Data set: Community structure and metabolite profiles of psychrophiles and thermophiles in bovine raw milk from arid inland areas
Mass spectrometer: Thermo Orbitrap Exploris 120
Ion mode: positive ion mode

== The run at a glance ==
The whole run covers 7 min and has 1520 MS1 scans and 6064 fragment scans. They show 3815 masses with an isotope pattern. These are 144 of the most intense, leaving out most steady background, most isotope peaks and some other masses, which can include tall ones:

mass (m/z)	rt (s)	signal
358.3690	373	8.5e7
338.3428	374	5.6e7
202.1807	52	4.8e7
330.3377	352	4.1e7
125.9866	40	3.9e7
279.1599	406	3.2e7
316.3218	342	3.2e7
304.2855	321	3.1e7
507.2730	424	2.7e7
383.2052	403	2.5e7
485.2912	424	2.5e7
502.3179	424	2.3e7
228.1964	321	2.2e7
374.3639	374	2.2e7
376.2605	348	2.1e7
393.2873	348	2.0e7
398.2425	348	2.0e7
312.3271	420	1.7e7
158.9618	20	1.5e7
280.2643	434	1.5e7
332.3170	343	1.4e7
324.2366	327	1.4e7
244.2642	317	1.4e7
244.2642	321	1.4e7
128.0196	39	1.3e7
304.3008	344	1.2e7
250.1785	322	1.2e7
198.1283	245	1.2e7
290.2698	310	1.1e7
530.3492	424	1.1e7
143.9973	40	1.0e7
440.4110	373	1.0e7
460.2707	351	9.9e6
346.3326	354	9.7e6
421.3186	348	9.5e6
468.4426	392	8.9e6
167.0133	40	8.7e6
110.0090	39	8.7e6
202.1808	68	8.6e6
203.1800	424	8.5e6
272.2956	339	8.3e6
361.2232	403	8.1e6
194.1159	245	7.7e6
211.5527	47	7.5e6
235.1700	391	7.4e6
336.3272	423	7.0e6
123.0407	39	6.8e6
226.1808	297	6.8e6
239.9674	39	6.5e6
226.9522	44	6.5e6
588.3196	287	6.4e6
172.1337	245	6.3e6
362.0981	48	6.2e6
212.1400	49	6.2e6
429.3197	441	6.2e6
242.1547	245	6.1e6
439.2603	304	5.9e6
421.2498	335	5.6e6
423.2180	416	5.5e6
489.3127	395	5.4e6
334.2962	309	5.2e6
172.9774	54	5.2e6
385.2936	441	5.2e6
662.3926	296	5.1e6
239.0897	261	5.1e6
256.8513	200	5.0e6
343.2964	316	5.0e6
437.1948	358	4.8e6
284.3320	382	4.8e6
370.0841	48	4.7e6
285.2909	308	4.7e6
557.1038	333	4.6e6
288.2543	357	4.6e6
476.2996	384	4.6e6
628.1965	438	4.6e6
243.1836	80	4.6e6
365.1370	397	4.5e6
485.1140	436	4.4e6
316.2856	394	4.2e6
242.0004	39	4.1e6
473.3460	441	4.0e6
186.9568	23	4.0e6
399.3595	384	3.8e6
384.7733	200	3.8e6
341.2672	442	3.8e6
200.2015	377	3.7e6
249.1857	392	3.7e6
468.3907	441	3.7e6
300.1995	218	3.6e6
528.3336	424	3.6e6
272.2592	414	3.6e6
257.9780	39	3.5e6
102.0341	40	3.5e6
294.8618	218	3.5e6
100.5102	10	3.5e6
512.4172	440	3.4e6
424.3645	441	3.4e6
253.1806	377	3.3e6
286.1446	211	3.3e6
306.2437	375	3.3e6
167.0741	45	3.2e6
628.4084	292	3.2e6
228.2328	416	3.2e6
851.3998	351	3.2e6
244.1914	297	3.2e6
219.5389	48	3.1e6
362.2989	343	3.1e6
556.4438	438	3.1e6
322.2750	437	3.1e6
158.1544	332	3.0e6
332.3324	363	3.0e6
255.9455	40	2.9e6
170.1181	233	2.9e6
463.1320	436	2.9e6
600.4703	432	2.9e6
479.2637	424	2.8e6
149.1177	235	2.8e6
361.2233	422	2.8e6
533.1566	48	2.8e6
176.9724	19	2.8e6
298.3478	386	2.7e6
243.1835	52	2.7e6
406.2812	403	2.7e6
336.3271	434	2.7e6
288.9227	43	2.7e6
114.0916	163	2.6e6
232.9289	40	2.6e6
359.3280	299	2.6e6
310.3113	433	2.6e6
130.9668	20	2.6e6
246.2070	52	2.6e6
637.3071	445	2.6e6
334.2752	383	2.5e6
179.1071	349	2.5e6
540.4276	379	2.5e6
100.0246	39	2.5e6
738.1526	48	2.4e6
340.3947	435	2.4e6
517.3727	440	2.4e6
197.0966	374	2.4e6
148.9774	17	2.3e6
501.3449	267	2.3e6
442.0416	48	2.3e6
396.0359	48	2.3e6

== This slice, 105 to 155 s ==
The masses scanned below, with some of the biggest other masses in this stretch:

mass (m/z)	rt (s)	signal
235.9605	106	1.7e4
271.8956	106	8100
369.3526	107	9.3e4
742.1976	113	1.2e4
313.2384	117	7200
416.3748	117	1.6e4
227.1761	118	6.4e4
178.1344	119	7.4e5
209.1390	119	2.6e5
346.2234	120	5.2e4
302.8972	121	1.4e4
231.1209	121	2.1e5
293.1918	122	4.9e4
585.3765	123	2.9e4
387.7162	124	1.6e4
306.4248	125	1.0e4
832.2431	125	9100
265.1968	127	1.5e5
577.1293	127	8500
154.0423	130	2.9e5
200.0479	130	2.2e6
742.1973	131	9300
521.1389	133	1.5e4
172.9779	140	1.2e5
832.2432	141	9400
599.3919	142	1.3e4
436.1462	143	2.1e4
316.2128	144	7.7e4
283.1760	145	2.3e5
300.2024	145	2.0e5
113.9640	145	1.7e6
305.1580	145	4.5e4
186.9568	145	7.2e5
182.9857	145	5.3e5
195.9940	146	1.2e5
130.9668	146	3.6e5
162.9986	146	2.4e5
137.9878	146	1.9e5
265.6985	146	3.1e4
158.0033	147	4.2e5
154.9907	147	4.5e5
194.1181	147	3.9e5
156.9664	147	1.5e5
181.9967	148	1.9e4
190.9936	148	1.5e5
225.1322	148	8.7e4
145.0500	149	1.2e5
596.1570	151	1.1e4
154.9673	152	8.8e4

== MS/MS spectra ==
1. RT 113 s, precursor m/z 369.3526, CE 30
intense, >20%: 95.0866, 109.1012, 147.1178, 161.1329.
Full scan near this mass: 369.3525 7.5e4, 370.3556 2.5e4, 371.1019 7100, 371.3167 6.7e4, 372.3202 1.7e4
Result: Composition C27H45+; not identified further.
Annotated peaks: 161.1329 = C12H17+; 147.1178 = C11H15+; 109.1012 = C8H13+; 95.0866 = C7H11+

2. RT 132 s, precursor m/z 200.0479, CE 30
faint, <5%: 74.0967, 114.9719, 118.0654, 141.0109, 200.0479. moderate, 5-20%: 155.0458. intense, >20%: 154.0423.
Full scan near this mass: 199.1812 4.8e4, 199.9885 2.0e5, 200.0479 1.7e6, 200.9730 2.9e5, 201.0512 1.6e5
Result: Ion C9H11ClNO2+, likely [M+H]+ of C9H10ClNO2; structure open. Likely class: Carboxylic acids and derivatives.
Annotated peaks: 200.0479 = C9H11ClNO2+ (precursor); 154.0423 = C8H9ClN+ (loss of CH2O2)
Possible structures for C9H10ClNO2 [M+H]+ (probability): Fenclonine, NC(Cc1ccc(Cl)cc1)C(=O)O, p=0.25; 3-chloro-phenylalanine, NC(Cc1cccc(Cl)c1)C(=O)O, p=0.13; 2-Chloro-phenylalanine, NC(Cc1ccccc1Cl)C(=O)O, p=0.08; not listed, p=0.54

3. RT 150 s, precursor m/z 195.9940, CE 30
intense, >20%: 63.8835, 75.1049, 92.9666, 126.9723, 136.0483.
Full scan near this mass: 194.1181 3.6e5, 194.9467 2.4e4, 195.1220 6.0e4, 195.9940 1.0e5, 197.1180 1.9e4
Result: Reads as inorganic or metal-containing ion.

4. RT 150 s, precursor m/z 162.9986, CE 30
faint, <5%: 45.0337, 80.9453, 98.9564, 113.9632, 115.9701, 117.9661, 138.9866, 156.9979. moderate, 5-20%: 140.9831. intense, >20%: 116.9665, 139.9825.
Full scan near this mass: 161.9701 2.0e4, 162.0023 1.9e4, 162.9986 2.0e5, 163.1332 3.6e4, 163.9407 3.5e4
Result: Reads as inorganic or metal-containing ion.

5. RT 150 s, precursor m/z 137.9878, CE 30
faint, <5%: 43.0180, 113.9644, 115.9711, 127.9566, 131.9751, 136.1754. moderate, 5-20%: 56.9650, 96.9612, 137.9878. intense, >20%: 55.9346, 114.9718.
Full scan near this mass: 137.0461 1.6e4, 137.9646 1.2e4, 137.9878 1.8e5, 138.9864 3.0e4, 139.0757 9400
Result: Reads as inorganic or metal-containing ion.

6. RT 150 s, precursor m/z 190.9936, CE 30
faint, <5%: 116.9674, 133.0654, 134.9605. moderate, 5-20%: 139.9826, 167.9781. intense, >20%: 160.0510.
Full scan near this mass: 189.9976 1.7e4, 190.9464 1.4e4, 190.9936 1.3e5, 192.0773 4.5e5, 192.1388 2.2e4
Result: Reads as inorganic or metal-containing ion. A better scan would help confirm this.

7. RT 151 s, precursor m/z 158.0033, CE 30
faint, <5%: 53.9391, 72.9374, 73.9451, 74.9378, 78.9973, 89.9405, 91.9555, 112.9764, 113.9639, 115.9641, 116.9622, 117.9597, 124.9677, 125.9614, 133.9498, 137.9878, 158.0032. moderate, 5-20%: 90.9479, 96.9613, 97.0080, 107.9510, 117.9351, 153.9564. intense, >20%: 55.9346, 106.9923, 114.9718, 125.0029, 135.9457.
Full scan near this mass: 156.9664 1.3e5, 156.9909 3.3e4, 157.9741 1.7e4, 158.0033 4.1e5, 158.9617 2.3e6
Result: Reads as inorganic or metal-containing ion.

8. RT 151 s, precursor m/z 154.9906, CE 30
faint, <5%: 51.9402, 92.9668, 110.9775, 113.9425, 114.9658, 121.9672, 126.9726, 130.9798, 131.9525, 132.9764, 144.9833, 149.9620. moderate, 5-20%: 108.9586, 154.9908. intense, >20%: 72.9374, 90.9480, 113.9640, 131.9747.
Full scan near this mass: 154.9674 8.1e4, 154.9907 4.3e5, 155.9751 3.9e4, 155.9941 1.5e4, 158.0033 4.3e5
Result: Reads as inorganic or metal-containing ion.

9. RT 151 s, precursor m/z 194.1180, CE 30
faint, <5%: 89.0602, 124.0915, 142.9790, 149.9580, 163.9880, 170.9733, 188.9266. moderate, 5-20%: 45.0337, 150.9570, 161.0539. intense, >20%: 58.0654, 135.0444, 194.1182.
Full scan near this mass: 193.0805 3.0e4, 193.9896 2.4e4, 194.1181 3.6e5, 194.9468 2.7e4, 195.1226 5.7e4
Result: [M]+ of C11H16NO2; best candidate, uncertain: (4-carboxyphenyl)methyl-trimethylazanium, C[N+](C)(C)Cc1ccc(C(=O)O)cc1.
Annotated peaks: 194.1182 = C11H16NO2+ (precursor); 135.0444 = C8H7O2+ (loss of C3H9N); 58.0654 = C3H8N+; 45.0337 = C2H5O+
Possible structures for C11H16NO2 [M]+ (probability): (4-carboxyphenyl)methyl-trimethylazanium, C[N+](C)(C)Cc1ccc(C(=O)O)cc1, p=0.54; (3-carboxyphenyl)methyl-trimethylazanium, C[N+](C)(C)Cc1cccc(C(=O)O)c1, p=0.06; not listed, p=0.40

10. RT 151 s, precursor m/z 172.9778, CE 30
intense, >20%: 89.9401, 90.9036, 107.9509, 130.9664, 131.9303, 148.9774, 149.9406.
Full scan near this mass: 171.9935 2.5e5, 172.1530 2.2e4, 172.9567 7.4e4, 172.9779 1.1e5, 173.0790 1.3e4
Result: Reads as inorganic or metal-containing ion.

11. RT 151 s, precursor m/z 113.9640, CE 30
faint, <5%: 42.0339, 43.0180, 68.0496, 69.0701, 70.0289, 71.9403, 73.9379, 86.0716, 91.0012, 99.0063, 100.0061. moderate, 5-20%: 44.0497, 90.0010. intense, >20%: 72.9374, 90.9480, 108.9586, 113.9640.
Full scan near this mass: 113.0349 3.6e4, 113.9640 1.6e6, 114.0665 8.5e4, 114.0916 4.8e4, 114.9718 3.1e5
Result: Likely iron adduct ion: FeC2H4NO+.

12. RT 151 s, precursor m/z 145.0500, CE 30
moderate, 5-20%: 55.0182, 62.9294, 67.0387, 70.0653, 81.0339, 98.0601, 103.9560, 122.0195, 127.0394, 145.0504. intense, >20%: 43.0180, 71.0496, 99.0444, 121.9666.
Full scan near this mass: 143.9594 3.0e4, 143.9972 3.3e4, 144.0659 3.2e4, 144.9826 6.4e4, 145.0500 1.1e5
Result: Composition C6H9O4+; not identified further. Some main peaks are unassigned, so the spectrum may be mixed.

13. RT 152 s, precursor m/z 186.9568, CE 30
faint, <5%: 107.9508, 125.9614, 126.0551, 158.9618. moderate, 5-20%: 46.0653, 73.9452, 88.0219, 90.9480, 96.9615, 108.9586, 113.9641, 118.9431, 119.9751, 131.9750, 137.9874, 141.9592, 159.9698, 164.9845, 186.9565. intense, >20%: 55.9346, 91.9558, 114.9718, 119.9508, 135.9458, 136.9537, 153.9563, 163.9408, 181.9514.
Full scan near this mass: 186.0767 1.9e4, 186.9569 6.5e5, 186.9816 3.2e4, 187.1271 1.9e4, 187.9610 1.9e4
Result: Reads as inorganic or metal-containing ion.

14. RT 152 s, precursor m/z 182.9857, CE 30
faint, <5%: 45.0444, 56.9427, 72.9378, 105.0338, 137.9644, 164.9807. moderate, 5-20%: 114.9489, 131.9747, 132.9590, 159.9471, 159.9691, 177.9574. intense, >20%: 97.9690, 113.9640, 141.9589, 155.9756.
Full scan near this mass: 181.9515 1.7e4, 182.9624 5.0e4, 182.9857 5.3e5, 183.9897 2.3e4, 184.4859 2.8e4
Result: Reads as inorganic or metal-containing ion.

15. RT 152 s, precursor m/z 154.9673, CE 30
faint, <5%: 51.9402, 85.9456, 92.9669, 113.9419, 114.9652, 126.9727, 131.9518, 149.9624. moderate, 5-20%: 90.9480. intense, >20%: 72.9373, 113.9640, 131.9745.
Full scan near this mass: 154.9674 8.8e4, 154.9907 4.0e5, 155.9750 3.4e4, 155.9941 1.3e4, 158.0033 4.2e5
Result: Reads as inorganic or metal-containing ion. The spectrum may be mixed.

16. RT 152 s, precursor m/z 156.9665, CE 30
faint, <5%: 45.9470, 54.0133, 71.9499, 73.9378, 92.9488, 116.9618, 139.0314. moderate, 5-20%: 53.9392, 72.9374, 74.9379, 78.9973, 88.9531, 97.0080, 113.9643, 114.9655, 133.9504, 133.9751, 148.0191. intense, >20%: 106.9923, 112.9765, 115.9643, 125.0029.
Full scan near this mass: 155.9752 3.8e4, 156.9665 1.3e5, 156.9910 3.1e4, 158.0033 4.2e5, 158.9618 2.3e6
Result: Reads as inorganic or metal-containing ion.

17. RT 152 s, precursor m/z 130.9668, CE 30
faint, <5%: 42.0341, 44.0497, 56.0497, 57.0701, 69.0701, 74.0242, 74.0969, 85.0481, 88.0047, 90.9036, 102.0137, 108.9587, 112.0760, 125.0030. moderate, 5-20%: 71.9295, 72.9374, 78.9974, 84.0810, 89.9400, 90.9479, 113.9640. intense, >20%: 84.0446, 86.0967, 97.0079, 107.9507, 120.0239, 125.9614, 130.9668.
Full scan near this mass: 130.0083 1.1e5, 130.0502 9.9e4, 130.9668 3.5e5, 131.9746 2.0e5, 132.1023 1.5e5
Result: Unassigned.

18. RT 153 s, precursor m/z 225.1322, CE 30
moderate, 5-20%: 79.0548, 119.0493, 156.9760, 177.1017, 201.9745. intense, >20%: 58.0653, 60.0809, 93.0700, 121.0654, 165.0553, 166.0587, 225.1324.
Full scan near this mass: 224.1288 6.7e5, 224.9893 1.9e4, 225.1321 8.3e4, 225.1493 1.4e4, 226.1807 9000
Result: Composition C12H18NO3+; not identified further. The selected precursor is its M+1 isotope peak.

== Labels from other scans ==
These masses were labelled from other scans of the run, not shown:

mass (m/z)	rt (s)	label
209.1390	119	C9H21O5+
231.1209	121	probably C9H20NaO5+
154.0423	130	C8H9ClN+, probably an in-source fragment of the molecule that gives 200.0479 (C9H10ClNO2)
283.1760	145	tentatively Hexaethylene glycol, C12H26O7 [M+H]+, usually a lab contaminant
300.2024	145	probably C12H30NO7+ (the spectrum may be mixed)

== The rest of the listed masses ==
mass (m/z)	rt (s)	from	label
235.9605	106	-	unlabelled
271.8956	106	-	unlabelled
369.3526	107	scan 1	C27H45+
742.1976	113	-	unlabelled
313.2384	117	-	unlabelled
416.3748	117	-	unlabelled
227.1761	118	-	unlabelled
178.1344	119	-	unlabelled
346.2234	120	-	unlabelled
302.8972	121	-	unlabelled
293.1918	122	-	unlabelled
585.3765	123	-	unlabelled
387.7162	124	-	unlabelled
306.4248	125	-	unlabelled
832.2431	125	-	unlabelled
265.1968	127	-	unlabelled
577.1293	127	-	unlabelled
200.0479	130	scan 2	probably C9H10ClNO2 [M+H]+
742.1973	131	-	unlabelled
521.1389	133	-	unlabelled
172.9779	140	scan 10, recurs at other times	probably an inorganic or metal-containing ion (perhaps background, or a peak's tail)
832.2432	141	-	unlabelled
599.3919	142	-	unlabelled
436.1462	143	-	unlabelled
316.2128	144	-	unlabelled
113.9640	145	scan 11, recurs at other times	probably an iron adduct ion (perhaps background, or a peak's tail)
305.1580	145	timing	probably [M+Na]+ of the molecule that gives 283.1760 (tentatively Hexaethylene glycol), usually a lab contaminant
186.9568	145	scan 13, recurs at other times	probably an inorganic or metal-containing ion (perhaps background, or a peak's tail)
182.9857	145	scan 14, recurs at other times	probably an inorganic or metal-containing ion (perhaps background, or a peak's tail)
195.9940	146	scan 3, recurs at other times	probably an inorganic or metal-containing ion (perhaps background, or a peak's tail)
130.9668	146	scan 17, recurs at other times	unlabelled (perhaps background, or a peak's tail)
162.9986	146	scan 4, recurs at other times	probably an inorganic or metal-containing ion (perhaps background, or a peak's tail)
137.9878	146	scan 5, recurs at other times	probably an inorganic or metal-containing ion (perhaps background, or a peak's tail)
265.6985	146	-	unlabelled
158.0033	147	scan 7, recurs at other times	probably an inorganic or metal-containing ion (perhaps background, or a peak's tail)
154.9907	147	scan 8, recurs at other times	probably an inorganic or metal-containing ion (perhaps background, or a peak's tail)
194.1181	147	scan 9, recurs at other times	tentatively (4-carboxyphenyl)methyl-trimethylazanium, C11H16NO2 [M]+, usually a lab contaminant (perhaps background, or a peak's tail)
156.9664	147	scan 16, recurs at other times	probably an inorganic or metal-containing ion (perhaps background, or a peak's tail)
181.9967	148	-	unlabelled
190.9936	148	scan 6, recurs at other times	probably an inorganic or metal-containing ion (perhaps background, or a peak's tail)
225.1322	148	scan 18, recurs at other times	perhaps an isotope peak of C12H18NO3+ (perhaps background, or a peak's tail)
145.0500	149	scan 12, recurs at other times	probably C6H9O4+ (the spectrum may be mixed) (perhaps background, or a peak's tail)
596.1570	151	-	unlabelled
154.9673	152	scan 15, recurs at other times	probably an inorganic or metal-containing ion (perhaps background, or a peak's tail)

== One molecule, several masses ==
- At 130 s, 2 masses probably come from one molecule, C9H10ClNO2: 200.0479 [M+H]+ and 154.0423 fragment.
- At 145 s, 2 masses probably come from one molecule, tentatively Hexaethylene glycol (C12H26O7), usually a lab contaminant: 283.1760 [M+H]+ and 305.1580 [M+Na]+.